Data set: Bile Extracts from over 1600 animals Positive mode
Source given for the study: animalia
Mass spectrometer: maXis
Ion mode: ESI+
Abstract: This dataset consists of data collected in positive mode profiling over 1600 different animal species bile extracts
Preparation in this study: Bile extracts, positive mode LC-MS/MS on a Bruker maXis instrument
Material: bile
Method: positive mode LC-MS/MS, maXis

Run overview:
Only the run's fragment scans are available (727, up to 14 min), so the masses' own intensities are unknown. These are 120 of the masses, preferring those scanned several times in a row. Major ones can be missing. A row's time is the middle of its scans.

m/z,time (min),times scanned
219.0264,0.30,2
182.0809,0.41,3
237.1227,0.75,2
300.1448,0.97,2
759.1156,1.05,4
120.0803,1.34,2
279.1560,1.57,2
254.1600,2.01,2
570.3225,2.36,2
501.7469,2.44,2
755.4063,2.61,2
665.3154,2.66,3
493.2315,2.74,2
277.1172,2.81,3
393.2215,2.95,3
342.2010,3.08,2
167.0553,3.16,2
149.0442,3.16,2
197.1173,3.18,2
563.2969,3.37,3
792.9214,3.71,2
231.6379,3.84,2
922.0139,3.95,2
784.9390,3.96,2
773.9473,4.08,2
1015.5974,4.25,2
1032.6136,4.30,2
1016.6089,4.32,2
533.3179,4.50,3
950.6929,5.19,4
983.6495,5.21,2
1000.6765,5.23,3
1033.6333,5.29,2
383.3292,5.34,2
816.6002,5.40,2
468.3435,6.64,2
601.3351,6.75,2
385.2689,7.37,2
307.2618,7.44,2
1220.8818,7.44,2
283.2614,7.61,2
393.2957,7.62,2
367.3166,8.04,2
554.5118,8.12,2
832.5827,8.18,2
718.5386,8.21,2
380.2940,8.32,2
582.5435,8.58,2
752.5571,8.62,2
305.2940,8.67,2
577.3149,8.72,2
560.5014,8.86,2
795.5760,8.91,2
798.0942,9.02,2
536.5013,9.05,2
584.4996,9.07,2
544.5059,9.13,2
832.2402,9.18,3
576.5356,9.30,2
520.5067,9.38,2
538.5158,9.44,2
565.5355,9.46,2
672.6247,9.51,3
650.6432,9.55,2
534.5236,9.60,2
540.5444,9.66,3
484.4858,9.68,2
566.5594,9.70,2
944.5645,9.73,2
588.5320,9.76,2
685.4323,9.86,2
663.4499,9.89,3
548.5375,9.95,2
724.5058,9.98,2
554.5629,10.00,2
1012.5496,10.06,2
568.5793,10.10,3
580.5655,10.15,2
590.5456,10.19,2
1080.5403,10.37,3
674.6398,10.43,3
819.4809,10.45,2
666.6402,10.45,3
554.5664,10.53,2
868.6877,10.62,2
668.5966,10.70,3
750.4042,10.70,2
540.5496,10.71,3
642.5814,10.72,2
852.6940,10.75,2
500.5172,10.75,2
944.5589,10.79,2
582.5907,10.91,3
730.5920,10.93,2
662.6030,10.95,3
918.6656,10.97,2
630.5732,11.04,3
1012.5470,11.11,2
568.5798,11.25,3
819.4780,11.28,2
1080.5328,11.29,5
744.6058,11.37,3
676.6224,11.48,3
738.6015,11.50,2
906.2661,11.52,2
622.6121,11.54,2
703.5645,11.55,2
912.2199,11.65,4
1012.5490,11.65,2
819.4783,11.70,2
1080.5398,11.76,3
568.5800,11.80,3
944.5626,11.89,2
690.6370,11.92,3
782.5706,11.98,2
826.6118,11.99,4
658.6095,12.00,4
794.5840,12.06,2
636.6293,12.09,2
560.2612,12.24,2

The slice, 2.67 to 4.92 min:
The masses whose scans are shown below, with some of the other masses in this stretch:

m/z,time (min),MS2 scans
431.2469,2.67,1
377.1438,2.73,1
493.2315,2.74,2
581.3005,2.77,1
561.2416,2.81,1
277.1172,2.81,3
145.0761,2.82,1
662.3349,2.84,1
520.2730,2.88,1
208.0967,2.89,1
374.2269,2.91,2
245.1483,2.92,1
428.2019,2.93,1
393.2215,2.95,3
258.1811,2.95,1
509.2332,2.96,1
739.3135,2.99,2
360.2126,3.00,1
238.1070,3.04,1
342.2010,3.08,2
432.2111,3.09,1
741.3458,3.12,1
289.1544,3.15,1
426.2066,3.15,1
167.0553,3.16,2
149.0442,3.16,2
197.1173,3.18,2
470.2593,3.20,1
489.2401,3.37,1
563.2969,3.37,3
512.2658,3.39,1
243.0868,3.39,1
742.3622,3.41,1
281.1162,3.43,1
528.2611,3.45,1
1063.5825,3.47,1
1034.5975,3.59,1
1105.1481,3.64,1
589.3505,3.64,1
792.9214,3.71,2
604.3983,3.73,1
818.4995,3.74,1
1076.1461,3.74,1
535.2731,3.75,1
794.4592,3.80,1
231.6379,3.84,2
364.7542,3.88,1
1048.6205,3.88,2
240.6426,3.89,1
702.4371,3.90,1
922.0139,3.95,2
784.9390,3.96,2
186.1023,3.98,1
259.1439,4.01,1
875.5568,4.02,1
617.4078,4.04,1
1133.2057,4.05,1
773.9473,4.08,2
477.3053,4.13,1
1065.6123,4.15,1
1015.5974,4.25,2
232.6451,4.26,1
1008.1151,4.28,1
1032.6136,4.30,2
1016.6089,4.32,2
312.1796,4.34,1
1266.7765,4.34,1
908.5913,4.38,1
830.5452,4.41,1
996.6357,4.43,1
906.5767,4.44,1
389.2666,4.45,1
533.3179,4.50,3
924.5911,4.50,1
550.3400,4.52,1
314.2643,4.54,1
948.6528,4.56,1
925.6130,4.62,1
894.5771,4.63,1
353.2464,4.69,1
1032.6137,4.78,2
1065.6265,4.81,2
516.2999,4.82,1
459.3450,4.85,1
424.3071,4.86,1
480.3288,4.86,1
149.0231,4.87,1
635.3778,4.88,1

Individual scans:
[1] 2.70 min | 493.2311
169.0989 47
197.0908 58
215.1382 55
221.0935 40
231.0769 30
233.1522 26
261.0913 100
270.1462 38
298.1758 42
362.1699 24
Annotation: Formula candidates: C21H38N2O9P+ 0.11. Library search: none.

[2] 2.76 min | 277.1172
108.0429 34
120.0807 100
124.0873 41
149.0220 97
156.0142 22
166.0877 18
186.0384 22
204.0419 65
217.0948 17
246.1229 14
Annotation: Tentative composition C14H17N2O4+. Estimated probability 0.56.
Fragment ions:
- 108.0429: C6H6NO+
- 120.0807: C8H10N+
- 149.0220: C8H5O3+
- 204.0419: C11H8O4+•
- 217.0948: C12H13N2O2+ (C2H4O2 lost)

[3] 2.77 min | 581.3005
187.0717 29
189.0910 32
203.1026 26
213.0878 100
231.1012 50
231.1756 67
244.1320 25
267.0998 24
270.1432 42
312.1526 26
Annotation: No confident formula. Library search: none.

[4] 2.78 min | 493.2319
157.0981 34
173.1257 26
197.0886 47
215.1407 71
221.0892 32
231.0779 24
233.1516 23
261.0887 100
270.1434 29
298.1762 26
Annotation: No confident formula. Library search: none.

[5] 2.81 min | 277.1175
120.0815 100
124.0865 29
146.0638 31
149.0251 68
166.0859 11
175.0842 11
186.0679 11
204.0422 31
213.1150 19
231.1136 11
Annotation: Tentative composition C14H17N2O4+. A better scan would help confirm this.

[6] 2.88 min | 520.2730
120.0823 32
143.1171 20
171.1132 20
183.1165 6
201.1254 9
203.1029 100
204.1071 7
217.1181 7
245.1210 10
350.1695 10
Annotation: Likely formula C25H37N5O7 ([M+H]+, ion C25H38N5O7+). Estimated probability 0.90. Class: Polypeptides.
Fragment ions:
- 143.1171: C7H15N2O+
- 171.1132: C8H15N2O2+
- 183.1165: C14H15+
- 203.1029: C8H15N2O4+
- 217.1181: C9H17N2O4+
- 350.1695: C17H24N3O5+

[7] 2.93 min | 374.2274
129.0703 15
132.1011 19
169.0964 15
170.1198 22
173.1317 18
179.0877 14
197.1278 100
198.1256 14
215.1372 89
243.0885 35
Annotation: Tentative composition C17H32N3O6+. Estimated probability 0.52.
Structure candidates for C17H31N3O6 [M+H]+, most likely first:
- 5% CC(C)CC(NC(=O)C(CC(C)C)NC(=O)CCC(N)C(=O)O)C(=O)O
- 5% Glu-Ile-Leu, CCC(C)C(NC(=O)C(N)CCC(=O)O)C(=O)NC(CC(C)C)C(=O)O
- 90% not listed
Fragment ions:
- 129.0703: C10H9+
- 132.1011: C6H14NO2+
- 169.0964: C8H13N2O2+
- 173.1317: C13H17+
- 197.1278: C10H17N2O2+
- 198.1256: C14H16N+
- 215.1372: C10H19N2O3+

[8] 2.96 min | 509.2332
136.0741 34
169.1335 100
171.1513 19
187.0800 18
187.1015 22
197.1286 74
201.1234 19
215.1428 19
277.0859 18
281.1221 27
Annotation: By mass alone: 169.1335 C9H17N2O+. No confident formula. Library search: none.

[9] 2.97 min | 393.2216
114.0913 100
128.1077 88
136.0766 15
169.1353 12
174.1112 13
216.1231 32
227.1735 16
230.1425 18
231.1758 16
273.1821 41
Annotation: By mass alone: 114.0913 C6H12NO+. No confident formula. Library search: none.

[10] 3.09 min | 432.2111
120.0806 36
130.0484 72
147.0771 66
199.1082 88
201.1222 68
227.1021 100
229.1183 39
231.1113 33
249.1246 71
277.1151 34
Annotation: Tentative composition C22H30N3O6+. Estimated probability 0.52.
Fragment ions:
- 120.0806: C8H10N+
- 130.0484: C5H8NO3+
- 199.1082: C9H15N2O3+
- 201.1222: C9H17N2O3+
- 227.1021: C10H15N2O4+
- 229.1183: C10H17N2O4+
- 231.1113: C13H15N2O2+

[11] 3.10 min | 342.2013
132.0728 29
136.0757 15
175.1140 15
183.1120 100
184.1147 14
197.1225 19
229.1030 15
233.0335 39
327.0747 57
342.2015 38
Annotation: Tentative composition C16H28N3O5+. This ion alone may not settle the call.

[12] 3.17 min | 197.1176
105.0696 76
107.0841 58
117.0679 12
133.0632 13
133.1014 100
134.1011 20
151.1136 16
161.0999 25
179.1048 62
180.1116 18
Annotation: Likely Loliolide, CC1(C)CC(O)CC2(C)OC(=O)C=C12 (C11H16O3, [M+H]+). Estimated probability 0.82.
Structure candidates for C11H16O3 [M+H]+, most likely first:
- 82% Loliolide, CC1(C)CC(O)CC2(C)OC(=O)C=C12
- 18% not listed
Fragment ions:
- 105.0696: C8H9+ (C3H8O3 lost)
- 107.0841: C8H11+ (C3H6O3 lost)
- 133.0632: C9H9O+
- 133.1014: C10H13+ (CH2O2 + H2O lost)
- 179.1048: C11H15O2+ (H2O lost)

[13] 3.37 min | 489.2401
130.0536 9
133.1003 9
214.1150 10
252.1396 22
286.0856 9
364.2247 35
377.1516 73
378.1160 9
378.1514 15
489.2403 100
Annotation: By mass alone: 133.1003 C10H13+. No confident formula. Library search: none.

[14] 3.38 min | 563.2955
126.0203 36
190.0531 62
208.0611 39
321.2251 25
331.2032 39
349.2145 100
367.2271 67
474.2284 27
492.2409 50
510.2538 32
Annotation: No confident formula. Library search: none.

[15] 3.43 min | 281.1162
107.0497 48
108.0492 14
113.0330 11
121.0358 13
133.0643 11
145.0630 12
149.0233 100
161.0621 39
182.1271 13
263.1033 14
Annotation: Tentative composition C18H17O3+. Estimated probability 0.80.
Structure candidates for C18H16O3 [M+H]+, most likely first:
- 7% 1-(2-hydroxyphenyl)-5-(2-methoxyphenyl)penta-1,4-dien-3-one, COc1ccccc1C=CC(=O)C=Cc1ccccc1O
- 4% Cc1ccc(C=CC(=O)C2C=CC=CC(=O)C2=O)c(C)c1
- 3% Cc1ccc(C)c(C=CC(=O)C2C=CC=CC(=O)C2=O)c1
- 86% not listed
Fragment ions:
- 107.0497: C7H7O+
- 133.0643: C9H9O+
- 149.0233: C8H5O3+

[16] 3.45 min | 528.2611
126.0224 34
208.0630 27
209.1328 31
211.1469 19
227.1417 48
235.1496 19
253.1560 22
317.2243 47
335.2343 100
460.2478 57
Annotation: Tentative composition C26H42NO8S+. Estimated probability 0.88. Class: Steroids and steroid derivatives.
Fragment ions:
- 126.0224: C2H8NO3S+
- 208.0630: C7H14NO4S+
- 209.1328: C16H17+
- 211.1469: C16H19+
- 227.1417: C16H19O+
- 235.1496: C15H23S+
- 253.1560: C18H21O+
- 317.2243: C24H29+
- 335.2343: C24H31O+

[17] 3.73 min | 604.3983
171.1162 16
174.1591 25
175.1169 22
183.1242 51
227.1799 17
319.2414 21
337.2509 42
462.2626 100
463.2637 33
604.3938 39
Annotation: By mass alone: 174.1591 C8H20N3O+, 171.1162 C13H15+. No confident formula. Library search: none.

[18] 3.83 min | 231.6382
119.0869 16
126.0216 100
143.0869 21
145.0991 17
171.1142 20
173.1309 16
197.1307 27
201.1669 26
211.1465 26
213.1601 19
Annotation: No confident formula. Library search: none.

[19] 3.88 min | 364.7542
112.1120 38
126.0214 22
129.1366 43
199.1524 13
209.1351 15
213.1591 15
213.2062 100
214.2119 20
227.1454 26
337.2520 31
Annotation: By mass alone: 112.1120 C7H14N+. No confident formula. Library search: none.

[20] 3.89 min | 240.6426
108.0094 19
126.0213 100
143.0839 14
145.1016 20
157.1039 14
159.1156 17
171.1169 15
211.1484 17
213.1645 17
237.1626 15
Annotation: No confident formula. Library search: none.

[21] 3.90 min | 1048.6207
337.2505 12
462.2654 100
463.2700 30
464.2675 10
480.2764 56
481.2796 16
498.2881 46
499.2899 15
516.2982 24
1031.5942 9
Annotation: Tentatively Taurocholic acid, CC(CCC(=O)NCCS(=O)(=O)O)C1CCC2C3C(O)CC4CC(O)CCC4(C)C3CC(O)C12C or a related isomer (C26H45NO7S, [2M+NH4]+). Estimated probability 0.70. Class: Steroids and steroid derivatives. This ion alone may not settle the call.

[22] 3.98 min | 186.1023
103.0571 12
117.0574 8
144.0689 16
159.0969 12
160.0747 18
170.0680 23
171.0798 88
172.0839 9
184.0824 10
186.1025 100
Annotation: Tentative composition C11H12N3+. The call may need more than this one scan.

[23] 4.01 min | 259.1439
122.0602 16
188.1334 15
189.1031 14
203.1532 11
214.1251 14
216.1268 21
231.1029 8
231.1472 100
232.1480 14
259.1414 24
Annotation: Tentative composition C15H19N2O2+. A better scan would help confirm this. Estimated probability 0.76.
Fragment ions:
- 122.0602: C7H8NO+
- 203.1532: C13H19N2+ (C2O2 lost)
- 231.1472: C14H19N2O+ (CO lost)
- 259.1414: C15H19N2O2+ precursor

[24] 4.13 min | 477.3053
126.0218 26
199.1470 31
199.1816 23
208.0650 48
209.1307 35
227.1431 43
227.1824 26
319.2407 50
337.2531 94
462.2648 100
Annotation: No confident formula. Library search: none.

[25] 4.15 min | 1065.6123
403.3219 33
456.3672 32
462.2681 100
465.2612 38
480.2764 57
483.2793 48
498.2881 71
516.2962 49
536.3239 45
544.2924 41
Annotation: Tentative composition C54H97O16S2+. A better scan would help confirm this. Estimated probability 0.81.
Structure candidates for C27H48O8S [2M+H]+, most likely first:
- 18% 5b-Cyprinol sulfate, CC(CCCC(CO)COS(=O)(=O)O)C1CCC2C3C(O)CC4CC(O)CCC4(C)C3CC(O)C12C
- 5% CC(CCCC(CO)COS(=O)(=O)O)C1CCC2C3C(O)CC4CC(O)CCC4(C)C3C(O)CC12C
- 77% not listed
Fragment ions:
- 403.3219: C23H47O3S+
- 480.2764: C37H36+•
- 498.2881: C37H38O+•

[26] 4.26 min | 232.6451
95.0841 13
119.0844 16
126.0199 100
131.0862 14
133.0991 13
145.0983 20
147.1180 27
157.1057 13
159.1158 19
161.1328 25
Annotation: No confident formula. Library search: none.

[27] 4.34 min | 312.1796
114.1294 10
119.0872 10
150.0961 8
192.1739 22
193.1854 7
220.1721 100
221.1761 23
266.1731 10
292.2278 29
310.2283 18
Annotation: Tentative composition C16H26NO5+. A better scan would help confirm this. Much of the strong signal is not assigned to this ion.

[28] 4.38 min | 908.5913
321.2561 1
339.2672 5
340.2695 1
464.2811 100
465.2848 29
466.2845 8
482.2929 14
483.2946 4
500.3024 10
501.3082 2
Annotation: Tentative composition C52H82N3O10+. This ion alone may not settle the call. Estimated probability 0.52.
Fragment ions:
- 339.2672: C24H35O+
- 464.2811: C22H42NO9+
- 482.2929: C22H44NO10+

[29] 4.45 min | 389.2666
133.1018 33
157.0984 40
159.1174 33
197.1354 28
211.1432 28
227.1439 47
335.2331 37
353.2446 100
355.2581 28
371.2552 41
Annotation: Precursor loses H2O to 371.2552, 2 H2O to 353.2446, 3 H2O to 335.2331. No confident formula. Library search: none.

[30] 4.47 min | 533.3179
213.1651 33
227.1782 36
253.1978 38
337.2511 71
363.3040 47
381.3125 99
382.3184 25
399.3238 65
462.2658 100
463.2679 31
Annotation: No confident formula. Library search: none.

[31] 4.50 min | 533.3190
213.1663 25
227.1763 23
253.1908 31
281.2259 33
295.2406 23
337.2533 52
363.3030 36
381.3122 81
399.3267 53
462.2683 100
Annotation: No confident formula. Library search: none.

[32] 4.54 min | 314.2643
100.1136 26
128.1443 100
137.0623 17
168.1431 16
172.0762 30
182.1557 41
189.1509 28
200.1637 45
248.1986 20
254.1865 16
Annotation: No confident formula. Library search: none.

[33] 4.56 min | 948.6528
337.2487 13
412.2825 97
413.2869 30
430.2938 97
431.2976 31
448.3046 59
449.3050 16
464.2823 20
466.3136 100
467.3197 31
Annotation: Tentative composition C52H90N3O12+. This ion alone may not settle the call. Estimated probability 0.70.
Fragment ions:
- 412.2825: C26H38NO3+
- 430.2938: C26H40NO4+
- 448.3046: C26H42NO5+
- 464.2823: C22H42NO9+
- 466.3136: C26H44NO6+

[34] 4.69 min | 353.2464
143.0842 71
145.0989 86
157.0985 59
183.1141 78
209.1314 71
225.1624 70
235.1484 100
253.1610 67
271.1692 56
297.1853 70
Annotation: The ion is C24H33O2+.

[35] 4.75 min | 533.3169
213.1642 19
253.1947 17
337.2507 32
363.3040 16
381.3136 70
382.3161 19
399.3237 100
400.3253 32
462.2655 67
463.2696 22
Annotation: The ion is C27H49O8S+. Estimated probability 0.97. Class: Steroids and steroid derivatives.
Fragment ions:
- 213.1642: C16H21+
- 253.1947: C19H25+
- 337.2507: C24H33O+
- 363.3040: C24H43S+

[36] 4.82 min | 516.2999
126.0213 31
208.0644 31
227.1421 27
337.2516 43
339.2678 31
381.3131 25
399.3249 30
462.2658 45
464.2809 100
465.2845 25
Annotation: The ion is C26H46NO7S+. Estimated probability 0.98. Class: Steroids and steroid derivatives.
Fragment ions:
- 126.0213: C2H8NO3S+
- 227.1421: C16H19O+
- 337.2516: C24H33O+
- 462.2658: C26H40NO4S+ (3 H2O lost)

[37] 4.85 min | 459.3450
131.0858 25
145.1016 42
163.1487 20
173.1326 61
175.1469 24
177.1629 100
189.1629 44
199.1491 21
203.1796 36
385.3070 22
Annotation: The ion is C29H47O4+. Estimated probability 1.00.
Fragment ions:
- 131.0858: C10H11+
- 145.1016: C11H13+
- 173.1326: C13H17+
- 175.1469: C13H19+
- 177.1629: C13H21+
- 189.1629: C14H21+
- 203.1796: C15H23+
- 385.3070: C26H41O2+ (C3H6O2 lost)

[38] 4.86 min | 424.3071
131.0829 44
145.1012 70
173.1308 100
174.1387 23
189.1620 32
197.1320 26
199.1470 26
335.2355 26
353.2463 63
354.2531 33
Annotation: Tentatively 3-Dehydrocholic acid, CC(CCC(=O)O)C1CCC2C3C(O)CC4CC(=O)CCC4(C)C3CC(O)C12C or a related isomer (C24H38O5, [M+NH4]+). A better scan would help confirm this. Estimated probability 0.66.
Structure candidates for C24H38O5 [M+NH4]+, most likely first:
- 28% 3-Dehydrocholic acid, CC(CCC(=O)O)C1CCC2C3C(O)CC4CC(=O)CCC4(C)C3CC(O)C12C
- 72% not listed
Fragment ions:
- 145.1012: C11H13+
- 173.1308: C13H17+
- 174.1387: C13H18+•
- 189.1620: C14H21+
- 197.1320: C15H17+
- 199.1470: C15H19+
- 335.2355: C24H31O+
- 353.2463: C24H33O2+
- 354.2531: C24H34O2+•

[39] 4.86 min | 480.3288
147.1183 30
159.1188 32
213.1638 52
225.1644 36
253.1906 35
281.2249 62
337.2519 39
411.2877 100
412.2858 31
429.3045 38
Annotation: The ion is C27H46NO6+.

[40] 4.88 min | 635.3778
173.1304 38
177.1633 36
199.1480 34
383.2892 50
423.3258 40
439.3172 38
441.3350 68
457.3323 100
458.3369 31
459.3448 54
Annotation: The ion is C35H55O10+. Estimated probability 0.93.
Fragment ions:
- 177.1633: C13H21+
- 199.1480: C15H19+
- 423.3258: C29H43O2+
- 439.3172: C29H43O3+
- 441.3350: C29H45O3+
- 457.3323: C29H45O4+
- 459.3448: C29H47O4+

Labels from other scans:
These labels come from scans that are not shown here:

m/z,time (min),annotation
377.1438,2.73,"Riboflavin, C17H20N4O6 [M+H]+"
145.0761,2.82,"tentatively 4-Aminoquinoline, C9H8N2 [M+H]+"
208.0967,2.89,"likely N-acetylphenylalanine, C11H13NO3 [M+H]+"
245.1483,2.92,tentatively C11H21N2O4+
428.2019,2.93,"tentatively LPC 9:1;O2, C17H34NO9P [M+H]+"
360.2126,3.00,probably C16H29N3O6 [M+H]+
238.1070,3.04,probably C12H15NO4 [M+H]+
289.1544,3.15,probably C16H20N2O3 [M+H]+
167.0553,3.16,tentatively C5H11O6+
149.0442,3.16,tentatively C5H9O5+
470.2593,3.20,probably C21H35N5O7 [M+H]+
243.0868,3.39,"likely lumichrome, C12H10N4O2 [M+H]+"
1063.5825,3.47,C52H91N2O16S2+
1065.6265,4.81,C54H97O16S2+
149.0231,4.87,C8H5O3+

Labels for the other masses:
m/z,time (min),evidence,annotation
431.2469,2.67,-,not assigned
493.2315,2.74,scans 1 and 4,not assigned
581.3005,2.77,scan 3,not assigned
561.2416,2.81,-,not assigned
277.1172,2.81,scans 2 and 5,tentatively C14H17N2O4+
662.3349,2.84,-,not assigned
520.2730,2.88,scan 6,probably C25H37N5O7 [M+H]+
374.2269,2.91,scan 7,tentatively C17H32N3O6+
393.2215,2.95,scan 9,not assigned
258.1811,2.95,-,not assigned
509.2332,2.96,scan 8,not assigned
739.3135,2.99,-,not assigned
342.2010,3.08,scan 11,tentatively C16H28N3O5+
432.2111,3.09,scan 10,tentatively C22H30N3O6+
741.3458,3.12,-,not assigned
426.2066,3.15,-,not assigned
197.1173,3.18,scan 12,"likely Loliolide, C11H16O3 [M+H]+"
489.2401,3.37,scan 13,not assigned
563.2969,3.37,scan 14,not assigned
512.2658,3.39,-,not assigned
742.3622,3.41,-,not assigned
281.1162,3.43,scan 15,tentatively C18H17O3+
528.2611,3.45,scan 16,tentatively C26H42NO8S+
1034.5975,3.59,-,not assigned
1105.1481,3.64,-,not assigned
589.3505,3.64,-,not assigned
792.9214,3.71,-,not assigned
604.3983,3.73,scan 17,not assigned
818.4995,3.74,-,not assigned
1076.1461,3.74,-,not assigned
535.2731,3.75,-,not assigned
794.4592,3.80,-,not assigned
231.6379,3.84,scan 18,not assigned
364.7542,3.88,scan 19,not assigned
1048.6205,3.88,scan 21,"tentatively Taurocholic acid or an isomer, C26H45NO7S [2M+NH4]+"
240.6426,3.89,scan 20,not assigned
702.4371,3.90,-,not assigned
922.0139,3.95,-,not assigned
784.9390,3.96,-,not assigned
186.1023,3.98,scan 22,tentatively C11H12N3+
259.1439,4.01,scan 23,tentatively C15H19N2O2+
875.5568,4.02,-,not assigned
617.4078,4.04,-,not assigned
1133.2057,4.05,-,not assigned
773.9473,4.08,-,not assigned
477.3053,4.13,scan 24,not assigned
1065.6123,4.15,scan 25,tentatively C54H97O16S2+
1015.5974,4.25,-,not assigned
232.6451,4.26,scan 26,not assigned
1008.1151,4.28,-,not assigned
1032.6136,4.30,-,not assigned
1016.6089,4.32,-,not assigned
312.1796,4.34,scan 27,tentatively C16H26NO5+ (the spectrum may be mixed)
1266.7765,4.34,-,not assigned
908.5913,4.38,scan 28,tentatively C52H82N3O10+
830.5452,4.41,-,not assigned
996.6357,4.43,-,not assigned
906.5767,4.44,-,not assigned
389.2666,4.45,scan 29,not assigned
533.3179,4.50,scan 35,C27H49O8S+
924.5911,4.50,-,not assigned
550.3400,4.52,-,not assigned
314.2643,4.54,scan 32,not assigned
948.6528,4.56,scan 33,tentatively C52H90N3O12+
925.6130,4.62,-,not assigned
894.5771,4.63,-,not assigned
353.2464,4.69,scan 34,probably C24H33O2+
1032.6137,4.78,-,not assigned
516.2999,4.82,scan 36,C26H46NO7S+
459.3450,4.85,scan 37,C29H47O4+
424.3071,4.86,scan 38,"tentatively 3-Dehydrocholic acid or an isomer, C24H38O5 [M+NH4]+"
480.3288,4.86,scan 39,probably C27H46NO6+
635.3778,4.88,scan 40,C35H55O10+